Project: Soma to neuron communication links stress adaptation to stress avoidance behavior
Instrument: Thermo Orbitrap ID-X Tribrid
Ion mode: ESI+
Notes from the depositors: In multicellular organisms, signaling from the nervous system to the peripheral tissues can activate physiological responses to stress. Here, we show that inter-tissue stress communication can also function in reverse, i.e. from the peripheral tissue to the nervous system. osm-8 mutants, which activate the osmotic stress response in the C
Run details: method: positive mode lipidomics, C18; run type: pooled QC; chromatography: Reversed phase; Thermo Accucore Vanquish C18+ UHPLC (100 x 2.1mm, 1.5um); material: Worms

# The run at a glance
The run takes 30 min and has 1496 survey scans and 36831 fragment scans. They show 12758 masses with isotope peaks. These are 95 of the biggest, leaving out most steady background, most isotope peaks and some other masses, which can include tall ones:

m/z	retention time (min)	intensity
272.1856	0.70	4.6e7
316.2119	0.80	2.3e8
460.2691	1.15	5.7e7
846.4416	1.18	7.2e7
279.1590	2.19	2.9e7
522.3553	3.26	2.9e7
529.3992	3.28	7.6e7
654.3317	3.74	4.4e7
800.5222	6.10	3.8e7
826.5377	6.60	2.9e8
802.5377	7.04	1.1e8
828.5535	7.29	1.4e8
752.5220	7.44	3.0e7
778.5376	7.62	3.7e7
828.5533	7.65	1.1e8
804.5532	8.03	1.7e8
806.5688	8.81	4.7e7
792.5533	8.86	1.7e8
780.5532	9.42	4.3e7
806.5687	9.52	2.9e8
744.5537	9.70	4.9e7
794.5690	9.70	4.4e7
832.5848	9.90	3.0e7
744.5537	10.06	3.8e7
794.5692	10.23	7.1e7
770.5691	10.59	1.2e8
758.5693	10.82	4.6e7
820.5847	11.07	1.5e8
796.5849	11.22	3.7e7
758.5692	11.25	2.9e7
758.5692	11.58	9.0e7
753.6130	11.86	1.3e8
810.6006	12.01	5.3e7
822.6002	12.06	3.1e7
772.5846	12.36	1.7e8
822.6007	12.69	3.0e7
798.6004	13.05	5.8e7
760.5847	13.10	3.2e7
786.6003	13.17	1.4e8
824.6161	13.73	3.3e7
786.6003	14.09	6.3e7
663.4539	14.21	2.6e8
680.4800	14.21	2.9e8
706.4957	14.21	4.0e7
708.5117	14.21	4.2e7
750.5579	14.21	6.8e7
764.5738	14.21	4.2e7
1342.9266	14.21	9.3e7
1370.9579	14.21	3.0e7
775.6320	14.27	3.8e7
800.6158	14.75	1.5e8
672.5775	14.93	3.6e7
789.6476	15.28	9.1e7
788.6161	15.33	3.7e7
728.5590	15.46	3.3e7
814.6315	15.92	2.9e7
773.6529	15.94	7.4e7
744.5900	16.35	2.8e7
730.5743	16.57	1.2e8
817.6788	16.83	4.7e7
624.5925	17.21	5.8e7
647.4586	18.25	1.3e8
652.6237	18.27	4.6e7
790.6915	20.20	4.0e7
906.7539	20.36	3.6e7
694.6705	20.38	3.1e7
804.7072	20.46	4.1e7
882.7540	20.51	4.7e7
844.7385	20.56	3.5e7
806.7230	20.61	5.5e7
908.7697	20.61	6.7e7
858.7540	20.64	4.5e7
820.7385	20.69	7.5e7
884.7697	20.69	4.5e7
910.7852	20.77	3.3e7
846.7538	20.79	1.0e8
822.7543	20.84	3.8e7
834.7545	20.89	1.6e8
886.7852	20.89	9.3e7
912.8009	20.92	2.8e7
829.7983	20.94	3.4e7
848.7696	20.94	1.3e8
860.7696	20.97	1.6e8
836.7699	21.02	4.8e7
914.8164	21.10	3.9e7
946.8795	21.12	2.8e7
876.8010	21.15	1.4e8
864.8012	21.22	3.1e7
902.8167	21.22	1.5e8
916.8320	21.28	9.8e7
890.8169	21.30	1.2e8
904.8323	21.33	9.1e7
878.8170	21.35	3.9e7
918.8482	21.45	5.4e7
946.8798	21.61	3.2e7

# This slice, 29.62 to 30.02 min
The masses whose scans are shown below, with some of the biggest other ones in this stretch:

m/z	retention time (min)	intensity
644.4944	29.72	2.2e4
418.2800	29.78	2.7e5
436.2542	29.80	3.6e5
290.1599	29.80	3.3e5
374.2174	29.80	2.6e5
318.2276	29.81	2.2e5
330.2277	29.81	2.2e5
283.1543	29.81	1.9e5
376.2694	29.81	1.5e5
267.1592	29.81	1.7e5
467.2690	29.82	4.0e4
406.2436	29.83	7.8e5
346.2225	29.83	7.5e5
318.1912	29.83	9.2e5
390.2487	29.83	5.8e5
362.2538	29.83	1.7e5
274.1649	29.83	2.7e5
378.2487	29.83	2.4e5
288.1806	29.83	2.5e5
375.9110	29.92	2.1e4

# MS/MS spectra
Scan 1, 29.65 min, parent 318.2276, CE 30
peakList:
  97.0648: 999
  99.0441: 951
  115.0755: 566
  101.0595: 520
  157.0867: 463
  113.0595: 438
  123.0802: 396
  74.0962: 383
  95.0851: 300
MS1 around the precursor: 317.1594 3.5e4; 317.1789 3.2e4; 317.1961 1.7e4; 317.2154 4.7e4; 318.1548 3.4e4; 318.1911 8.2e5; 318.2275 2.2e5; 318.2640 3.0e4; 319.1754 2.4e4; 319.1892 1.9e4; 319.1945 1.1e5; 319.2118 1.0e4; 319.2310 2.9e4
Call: Ion formula probably C16H32NO5+. The spectrum may be mixed.
Fragment ions: 123.0802 C8H11O+ | 115.0755 C6H11O2+ | 113.0595 C6H9O2+ | 101.0595 C5H9O2+ | 99.0441 C5H7O2+ | 97.0648 C6H9O+ | 95.0851 C7H11+ | 74.0962 C4H12N+

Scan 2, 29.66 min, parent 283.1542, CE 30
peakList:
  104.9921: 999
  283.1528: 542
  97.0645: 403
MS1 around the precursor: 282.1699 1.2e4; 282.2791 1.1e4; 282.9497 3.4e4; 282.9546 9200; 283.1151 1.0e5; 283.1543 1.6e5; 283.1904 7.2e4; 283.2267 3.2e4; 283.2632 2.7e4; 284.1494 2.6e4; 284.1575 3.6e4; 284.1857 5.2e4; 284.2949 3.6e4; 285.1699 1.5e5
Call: The ion is C15H23O5+. May be an in-source fragment. The spectrum may be mixed.

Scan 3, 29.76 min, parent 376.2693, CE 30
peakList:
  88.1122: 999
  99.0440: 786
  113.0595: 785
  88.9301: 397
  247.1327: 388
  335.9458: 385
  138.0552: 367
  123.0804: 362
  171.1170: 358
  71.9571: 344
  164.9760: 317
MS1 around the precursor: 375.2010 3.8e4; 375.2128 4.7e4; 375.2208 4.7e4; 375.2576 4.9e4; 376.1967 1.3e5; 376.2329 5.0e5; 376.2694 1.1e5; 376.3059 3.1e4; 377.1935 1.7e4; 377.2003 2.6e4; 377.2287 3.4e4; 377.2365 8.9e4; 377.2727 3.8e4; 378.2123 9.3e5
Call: Ion formula probably C19H38NO6+. This scan alone may not settle the call. The spectrum may be mixed.
Fragment ions: 171.1170 C13H15+ | 138.0552 C7H8NO2+ | 123.0804 C8H11O+ | 113.0595 C6H9O2+ | 99.0440 C5H7O2+ | 88.1122 C5H14N+

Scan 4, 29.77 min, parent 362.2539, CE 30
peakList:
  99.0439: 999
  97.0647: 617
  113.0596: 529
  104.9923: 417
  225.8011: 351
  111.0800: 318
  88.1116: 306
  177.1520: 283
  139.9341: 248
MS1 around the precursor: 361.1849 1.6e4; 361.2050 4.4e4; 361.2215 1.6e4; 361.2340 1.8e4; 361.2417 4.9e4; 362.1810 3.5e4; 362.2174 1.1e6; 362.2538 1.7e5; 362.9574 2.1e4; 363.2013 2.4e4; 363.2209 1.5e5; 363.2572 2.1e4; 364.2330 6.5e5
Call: Ion formula probably C18H36NO6+. The spectrum may be mixed.
Fragment ions: 113.0596 C6H9O2+ | 111.0800 C7H11O+ | 99.0439 C5H7O2+ | 97.0647 C6H9O+ | 88.1116 C5H14N+

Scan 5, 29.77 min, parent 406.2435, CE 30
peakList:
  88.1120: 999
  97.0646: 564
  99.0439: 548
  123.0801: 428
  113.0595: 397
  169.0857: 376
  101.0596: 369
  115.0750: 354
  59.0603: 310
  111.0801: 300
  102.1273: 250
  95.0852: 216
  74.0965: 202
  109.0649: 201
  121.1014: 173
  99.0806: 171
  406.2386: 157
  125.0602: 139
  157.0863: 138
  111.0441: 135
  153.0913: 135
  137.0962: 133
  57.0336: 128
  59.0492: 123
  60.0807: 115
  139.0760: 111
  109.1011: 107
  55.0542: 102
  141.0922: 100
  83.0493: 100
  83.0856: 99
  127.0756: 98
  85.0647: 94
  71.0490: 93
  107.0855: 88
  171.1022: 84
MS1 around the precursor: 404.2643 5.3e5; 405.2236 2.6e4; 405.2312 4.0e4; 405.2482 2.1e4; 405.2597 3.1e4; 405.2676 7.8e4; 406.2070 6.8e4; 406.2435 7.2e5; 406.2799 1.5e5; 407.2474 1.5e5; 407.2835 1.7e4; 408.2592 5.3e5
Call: Ion formula probably C19H36NO8+.
Fragment ions: 406.2386 C19H36NO8+ precursor | 171.1022 C9H15O3+ | 169.0857 C9H13O3+ | 157.0863 C8H13O3+ | 153.0913 C9H13O2+ | 139.0760 C8H11O2+ | 137.0962 C9H13O+ | 127.0756 C7H11O2+ | 125.0602 C7H9O2+ | 123.0801 C8H11O+ | 121.1014 C9H13+ | 115.0750 C6H11O2+ | 113.0595 C6H9O2+ | 111.0801 C7H11O+ | 111.0441 C6H7O2+ | 109.1011 C8H13+ | 109.0649 C7H9O+ | 107.0855 C8H11+ | 101.0596 C5H9O2+ | 99.0806 C6H11O+ | 99.0439 C5H7O2+ | 97.0646 C6H9O+ | 95.0852 C7H11+ | 85.0647 C5H9O+ | 83.0856 C6H11+ | 83.0493 C5H7O+ | 71.0490 C4H7O+ | 59.0492 C3H7O+ | 57.0336 C3H5O+ | 55.0542 C4H7+

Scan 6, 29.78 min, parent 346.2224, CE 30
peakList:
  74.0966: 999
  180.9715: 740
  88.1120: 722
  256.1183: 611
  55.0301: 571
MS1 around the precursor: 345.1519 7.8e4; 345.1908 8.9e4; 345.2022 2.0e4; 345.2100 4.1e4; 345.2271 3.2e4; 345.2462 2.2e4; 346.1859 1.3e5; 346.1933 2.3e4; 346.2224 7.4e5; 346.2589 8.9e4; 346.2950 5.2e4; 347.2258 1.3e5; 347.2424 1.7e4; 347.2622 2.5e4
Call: Ion formula probably C17H32NO6+. This scan alone may not settle the call. Much of the strong signal is not assigned to this ion.

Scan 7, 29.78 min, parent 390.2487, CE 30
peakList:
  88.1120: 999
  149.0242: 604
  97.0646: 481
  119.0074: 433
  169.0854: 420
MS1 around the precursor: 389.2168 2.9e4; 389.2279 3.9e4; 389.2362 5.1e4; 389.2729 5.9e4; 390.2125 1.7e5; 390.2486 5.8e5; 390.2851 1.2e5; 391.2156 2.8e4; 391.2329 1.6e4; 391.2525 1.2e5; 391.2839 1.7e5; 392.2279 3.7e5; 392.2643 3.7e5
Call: Ion formula probably C19H36NO7+. This scan alone may not settle the call.
Fragment ions: 169.0854 C9H13O3+ | 97.0646 C6H9O+ | 88.1120 C5H14N+

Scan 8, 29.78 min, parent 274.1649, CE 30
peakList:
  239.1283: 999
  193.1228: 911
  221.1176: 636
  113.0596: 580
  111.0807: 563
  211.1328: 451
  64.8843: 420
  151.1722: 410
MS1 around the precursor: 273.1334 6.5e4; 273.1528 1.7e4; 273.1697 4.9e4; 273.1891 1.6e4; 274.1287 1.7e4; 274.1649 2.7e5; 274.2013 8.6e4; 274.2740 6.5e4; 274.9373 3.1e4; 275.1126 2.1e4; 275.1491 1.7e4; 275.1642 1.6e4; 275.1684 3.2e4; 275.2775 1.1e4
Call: Ion C13H24NO5+, likely [M+NH4]+ of C13H20O5; structure open.
Fragment ions: 239.1283 C13H19O4+ loss of H2O + NH3 | 221.1176 C13H17O3+ loss of 2 H2O + NH3 | 211.1328 C12H19O3+ loss of CH5NO2 | 193.1228 C12H17O2+ | 113.0596 C6H9O2+ | 111.0807 C7H11O+

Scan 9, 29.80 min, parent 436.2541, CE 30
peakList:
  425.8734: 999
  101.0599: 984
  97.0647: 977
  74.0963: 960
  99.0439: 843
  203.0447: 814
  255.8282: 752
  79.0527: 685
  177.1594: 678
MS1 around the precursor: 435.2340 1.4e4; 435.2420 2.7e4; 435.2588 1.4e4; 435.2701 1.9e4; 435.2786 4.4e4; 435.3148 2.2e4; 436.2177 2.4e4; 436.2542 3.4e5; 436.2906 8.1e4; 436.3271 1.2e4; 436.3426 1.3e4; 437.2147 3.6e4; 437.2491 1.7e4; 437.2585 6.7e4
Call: Ion formula probably C20H38NO9+. Another ion of the same compound would help confirm this. Much of the strong signal is not assigned to this ion.

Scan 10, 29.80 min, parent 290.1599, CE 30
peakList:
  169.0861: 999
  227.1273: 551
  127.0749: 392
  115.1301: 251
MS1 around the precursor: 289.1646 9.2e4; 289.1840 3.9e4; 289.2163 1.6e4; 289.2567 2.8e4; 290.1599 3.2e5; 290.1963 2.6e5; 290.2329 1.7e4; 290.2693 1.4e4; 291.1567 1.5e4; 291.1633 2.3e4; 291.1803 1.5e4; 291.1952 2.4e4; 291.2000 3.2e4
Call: Ion formula probably C13H24NO6+.
Candidates for C13H23NO6 [M+H]+, with the chance of each: diethyl 2-[(2S)-4-methyl-1-nitropentan-2-yl]propanedioate, CCOC(=O)C(C(=O)OCC)C(CC(C)C)C[N+](=O)[O-] 0.18 | other 0.82
Fragment ions: 227.1273 C12H19O4+ loss of CH5NO2 | 169.0861 C9H13O3+ | 127.0749 C7H11O2+

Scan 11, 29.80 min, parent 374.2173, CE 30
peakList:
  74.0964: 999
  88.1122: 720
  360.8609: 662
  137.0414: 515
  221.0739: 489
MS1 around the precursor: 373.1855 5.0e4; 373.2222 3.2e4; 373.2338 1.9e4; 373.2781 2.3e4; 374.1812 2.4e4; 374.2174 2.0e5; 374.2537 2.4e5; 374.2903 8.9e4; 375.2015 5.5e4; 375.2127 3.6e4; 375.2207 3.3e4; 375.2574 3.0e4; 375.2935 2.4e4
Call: Ion formula probably C18H32NO7+. This scan alone may not settle the call. The spectrum may be mixed.
Fragment ions: 88.1122 C5H14N+ | 74.0964 C4H12N+

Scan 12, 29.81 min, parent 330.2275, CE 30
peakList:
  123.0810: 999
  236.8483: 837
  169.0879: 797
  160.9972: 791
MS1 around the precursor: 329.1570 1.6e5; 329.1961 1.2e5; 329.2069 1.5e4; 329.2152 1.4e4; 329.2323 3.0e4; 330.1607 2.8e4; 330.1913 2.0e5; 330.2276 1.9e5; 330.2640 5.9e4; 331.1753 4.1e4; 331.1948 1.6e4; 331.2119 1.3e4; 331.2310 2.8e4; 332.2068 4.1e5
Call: Ion formula probably C17H32NO5+. The spectrum may be mixed.
Fragment ions: 169.0879 C12H11N+• | 123.0810 C8H11O+

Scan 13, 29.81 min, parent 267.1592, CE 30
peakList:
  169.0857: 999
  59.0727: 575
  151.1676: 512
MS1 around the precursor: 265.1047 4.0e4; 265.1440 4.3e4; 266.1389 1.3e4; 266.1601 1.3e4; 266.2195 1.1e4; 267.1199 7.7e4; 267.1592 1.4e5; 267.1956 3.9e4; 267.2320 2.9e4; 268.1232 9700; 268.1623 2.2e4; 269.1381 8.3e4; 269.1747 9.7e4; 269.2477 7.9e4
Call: The ion is C15H23O4+. This scan alone may not settle the call. The spectrum may be mixed.

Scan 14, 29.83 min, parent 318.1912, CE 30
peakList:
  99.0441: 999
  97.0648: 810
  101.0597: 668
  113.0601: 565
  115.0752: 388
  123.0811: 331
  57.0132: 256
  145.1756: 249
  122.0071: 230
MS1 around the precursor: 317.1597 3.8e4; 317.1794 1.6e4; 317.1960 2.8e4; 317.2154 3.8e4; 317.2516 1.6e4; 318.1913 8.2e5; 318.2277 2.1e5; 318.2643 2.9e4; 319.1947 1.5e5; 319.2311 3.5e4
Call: Ion formula probably C15H28NO6+.
Fragment ions: 123.0811 C8H11O+ | 115.0752 C6H11O2+ | 113.0601 C6H9O2+ | 101.0597 C5H9O2+ | 99.0441 C5H7O2+ | 97.0648 C6H9O+

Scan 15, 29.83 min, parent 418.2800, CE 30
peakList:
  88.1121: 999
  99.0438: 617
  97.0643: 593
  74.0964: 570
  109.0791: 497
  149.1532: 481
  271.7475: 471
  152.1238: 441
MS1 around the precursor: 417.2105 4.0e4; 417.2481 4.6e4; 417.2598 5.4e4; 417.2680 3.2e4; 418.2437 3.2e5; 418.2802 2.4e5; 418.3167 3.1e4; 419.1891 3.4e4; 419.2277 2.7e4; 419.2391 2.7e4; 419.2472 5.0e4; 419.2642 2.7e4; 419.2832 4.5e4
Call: Ion formula probably C21H40NO7+. This scan alone may not settle the call. The spectrum may be mixed.
Fragment ions: 99.0438 C5H7O2+ | 97.0643 C6H9O+ | 88.1121 C5H14N+ | 74.0964 C4H12N+

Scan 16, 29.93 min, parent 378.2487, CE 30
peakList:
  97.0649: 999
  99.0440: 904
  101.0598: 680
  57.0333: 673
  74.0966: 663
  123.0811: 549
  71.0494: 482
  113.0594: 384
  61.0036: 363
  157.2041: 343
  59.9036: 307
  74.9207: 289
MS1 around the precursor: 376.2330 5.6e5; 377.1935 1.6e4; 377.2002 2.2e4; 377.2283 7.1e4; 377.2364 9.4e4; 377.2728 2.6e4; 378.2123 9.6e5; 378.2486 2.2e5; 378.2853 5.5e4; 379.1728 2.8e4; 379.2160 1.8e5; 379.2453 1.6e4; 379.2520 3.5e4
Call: The ion is C18H36NO7+.
Fragment ions: 123.0811 C8H11O+ | 113.0594 C6H9O2+ | 101.0598 C5H9O2+ | 99.0440 C5H7O2+ | 97.0649 C6H9O+ | 74.0966 C4H12N+ | 71.0494 C4H7O+ | 57.0333 C3H5O+

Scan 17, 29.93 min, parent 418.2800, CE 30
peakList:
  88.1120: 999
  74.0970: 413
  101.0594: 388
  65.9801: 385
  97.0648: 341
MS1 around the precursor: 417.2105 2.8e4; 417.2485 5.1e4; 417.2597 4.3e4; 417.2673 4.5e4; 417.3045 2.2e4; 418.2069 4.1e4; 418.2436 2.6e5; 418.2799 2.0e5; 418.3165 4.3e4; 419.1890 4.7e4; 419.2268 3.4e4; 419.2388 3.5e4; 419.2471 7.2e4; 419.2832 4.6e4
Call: The ion is C21H40NO7+.
Fragment ions: 101.0594 C5H9O2+ | 97.0648 C6H9O+ | 88.1120 C5H14N+ | 74.0970 C4H12N+

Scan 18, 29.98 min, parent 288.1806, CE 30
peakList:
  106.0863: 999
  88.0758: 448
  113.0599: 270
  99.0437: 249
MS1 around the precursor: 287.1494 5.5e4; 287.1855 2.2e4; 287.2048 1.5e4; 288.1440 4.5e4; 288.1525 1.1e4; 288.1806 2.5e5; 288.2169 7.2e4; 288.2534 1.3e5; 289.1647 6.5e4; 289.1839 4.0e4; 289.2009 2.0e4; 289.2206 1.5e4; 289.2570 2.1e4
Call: The ion is C14H26NO5+.
Fragment ions: 113.0599 C6H9O2+ | 106.0863 C4H12NO2+ | 99.0437 C5H7O2+ | 88.0758 C4H10NO+

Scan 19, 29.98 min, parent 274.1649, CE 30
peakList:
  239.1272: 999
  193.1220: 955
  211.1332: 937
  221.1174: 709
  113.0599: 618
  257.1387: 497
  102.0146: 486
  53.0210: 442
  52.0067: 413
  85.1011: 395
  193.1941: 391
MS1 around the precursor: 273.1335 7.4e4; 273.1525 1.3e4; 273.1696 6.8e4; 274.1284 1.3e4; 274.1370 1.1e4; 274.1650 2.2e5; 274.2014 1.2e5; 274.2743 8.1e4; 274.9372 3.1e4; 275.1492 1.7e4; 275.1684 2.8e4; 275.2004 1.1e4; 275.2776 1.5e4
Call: Ion C13H24NO5+, likely [M+NH4]+ of C13H20O5; structure open.
Fragment ions: 257.1387 C13H21O5+ loss of NH3 | 239.1272 C13H19O4+ loss of H2O + NH3 | 221.1174 C13H17O3+ loss of 2 H2O + NH3 | 211.1332 C12H19O3+ loss of CH5NO2 | 193.1220 C12H17O2+ | 113.0599 C6H9O2+ | 85.1011 C6H13+

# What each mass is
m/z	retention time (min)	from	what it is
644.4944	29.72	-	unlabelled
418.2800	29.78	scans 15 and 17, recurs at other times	tentatively C21H40NO7+ (the spectrum may be mixed) (perhaps background, or a peak's tail)
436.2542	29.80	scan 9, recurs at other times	tentatively C20H38NO9+ (the spectrum may be mixed) (perhaps background, or a peak's tail)
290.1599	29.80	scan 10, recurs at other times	tentatively C13H24NO6+ (perhaps background, or a peak's tail)
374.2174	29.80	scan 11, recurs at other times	tentatively C18H32NO7+ (the spectrum may be mixed) (perhaps background, or a peak's tail)
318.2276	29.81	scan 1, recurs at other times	tentatively C16H32NO5+ (the spectrum may be mixed) (perhaps background, or a peak's tail)
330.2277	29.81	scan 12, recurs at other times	tentatively C17H32NO5+ (the spectrum may be mixed) (perhaps background, or a peak's tail)
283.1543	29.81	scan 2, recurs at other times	probably C15H23O5+ (the spectrum may be mixed) (perhaps background, or a peak's tail)
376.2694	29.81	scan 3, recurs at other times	tentatively C19H38NO6+ (the spectrum may be mixed) (perhaps background, or a peak's tail)
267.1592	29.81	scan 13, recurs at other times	probably C15H23O4+ (the spectrum may be mixed) (perhaps background, or a peak's tail)
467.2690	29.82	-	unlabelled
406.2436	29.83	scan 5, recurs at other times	tentatively C19H36NO8+ (perhaps background, or a peak's tail)
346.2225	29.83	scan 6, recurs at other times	tentatively C17H32NO6+ (the spectrum may be mixed) (perhaps background, or a peak's tail)
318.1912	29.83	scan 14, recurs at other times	tentatively C15H28NO6+ (perhaps background, or a peak's tail)
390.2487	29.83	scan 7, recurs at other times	tentatively C19H36NO7+ (perhaps background, or a peak's tail)
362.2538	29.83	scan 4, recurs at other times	tentatively C18H36NO6+ (the spectrum may be mixed) (perhaps background, or a peak's tail)
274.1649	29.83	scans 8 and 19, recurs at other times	probably C13H20O5 [M+NH4]+ (perhaps background, or a peak's tail)
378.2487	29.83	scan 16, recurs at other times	C18H36NO7+ (perhaps background, or a peak's tail)
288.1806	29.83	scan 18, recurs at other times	C14H26NO5+ (perhaps background, or a peak's tail)
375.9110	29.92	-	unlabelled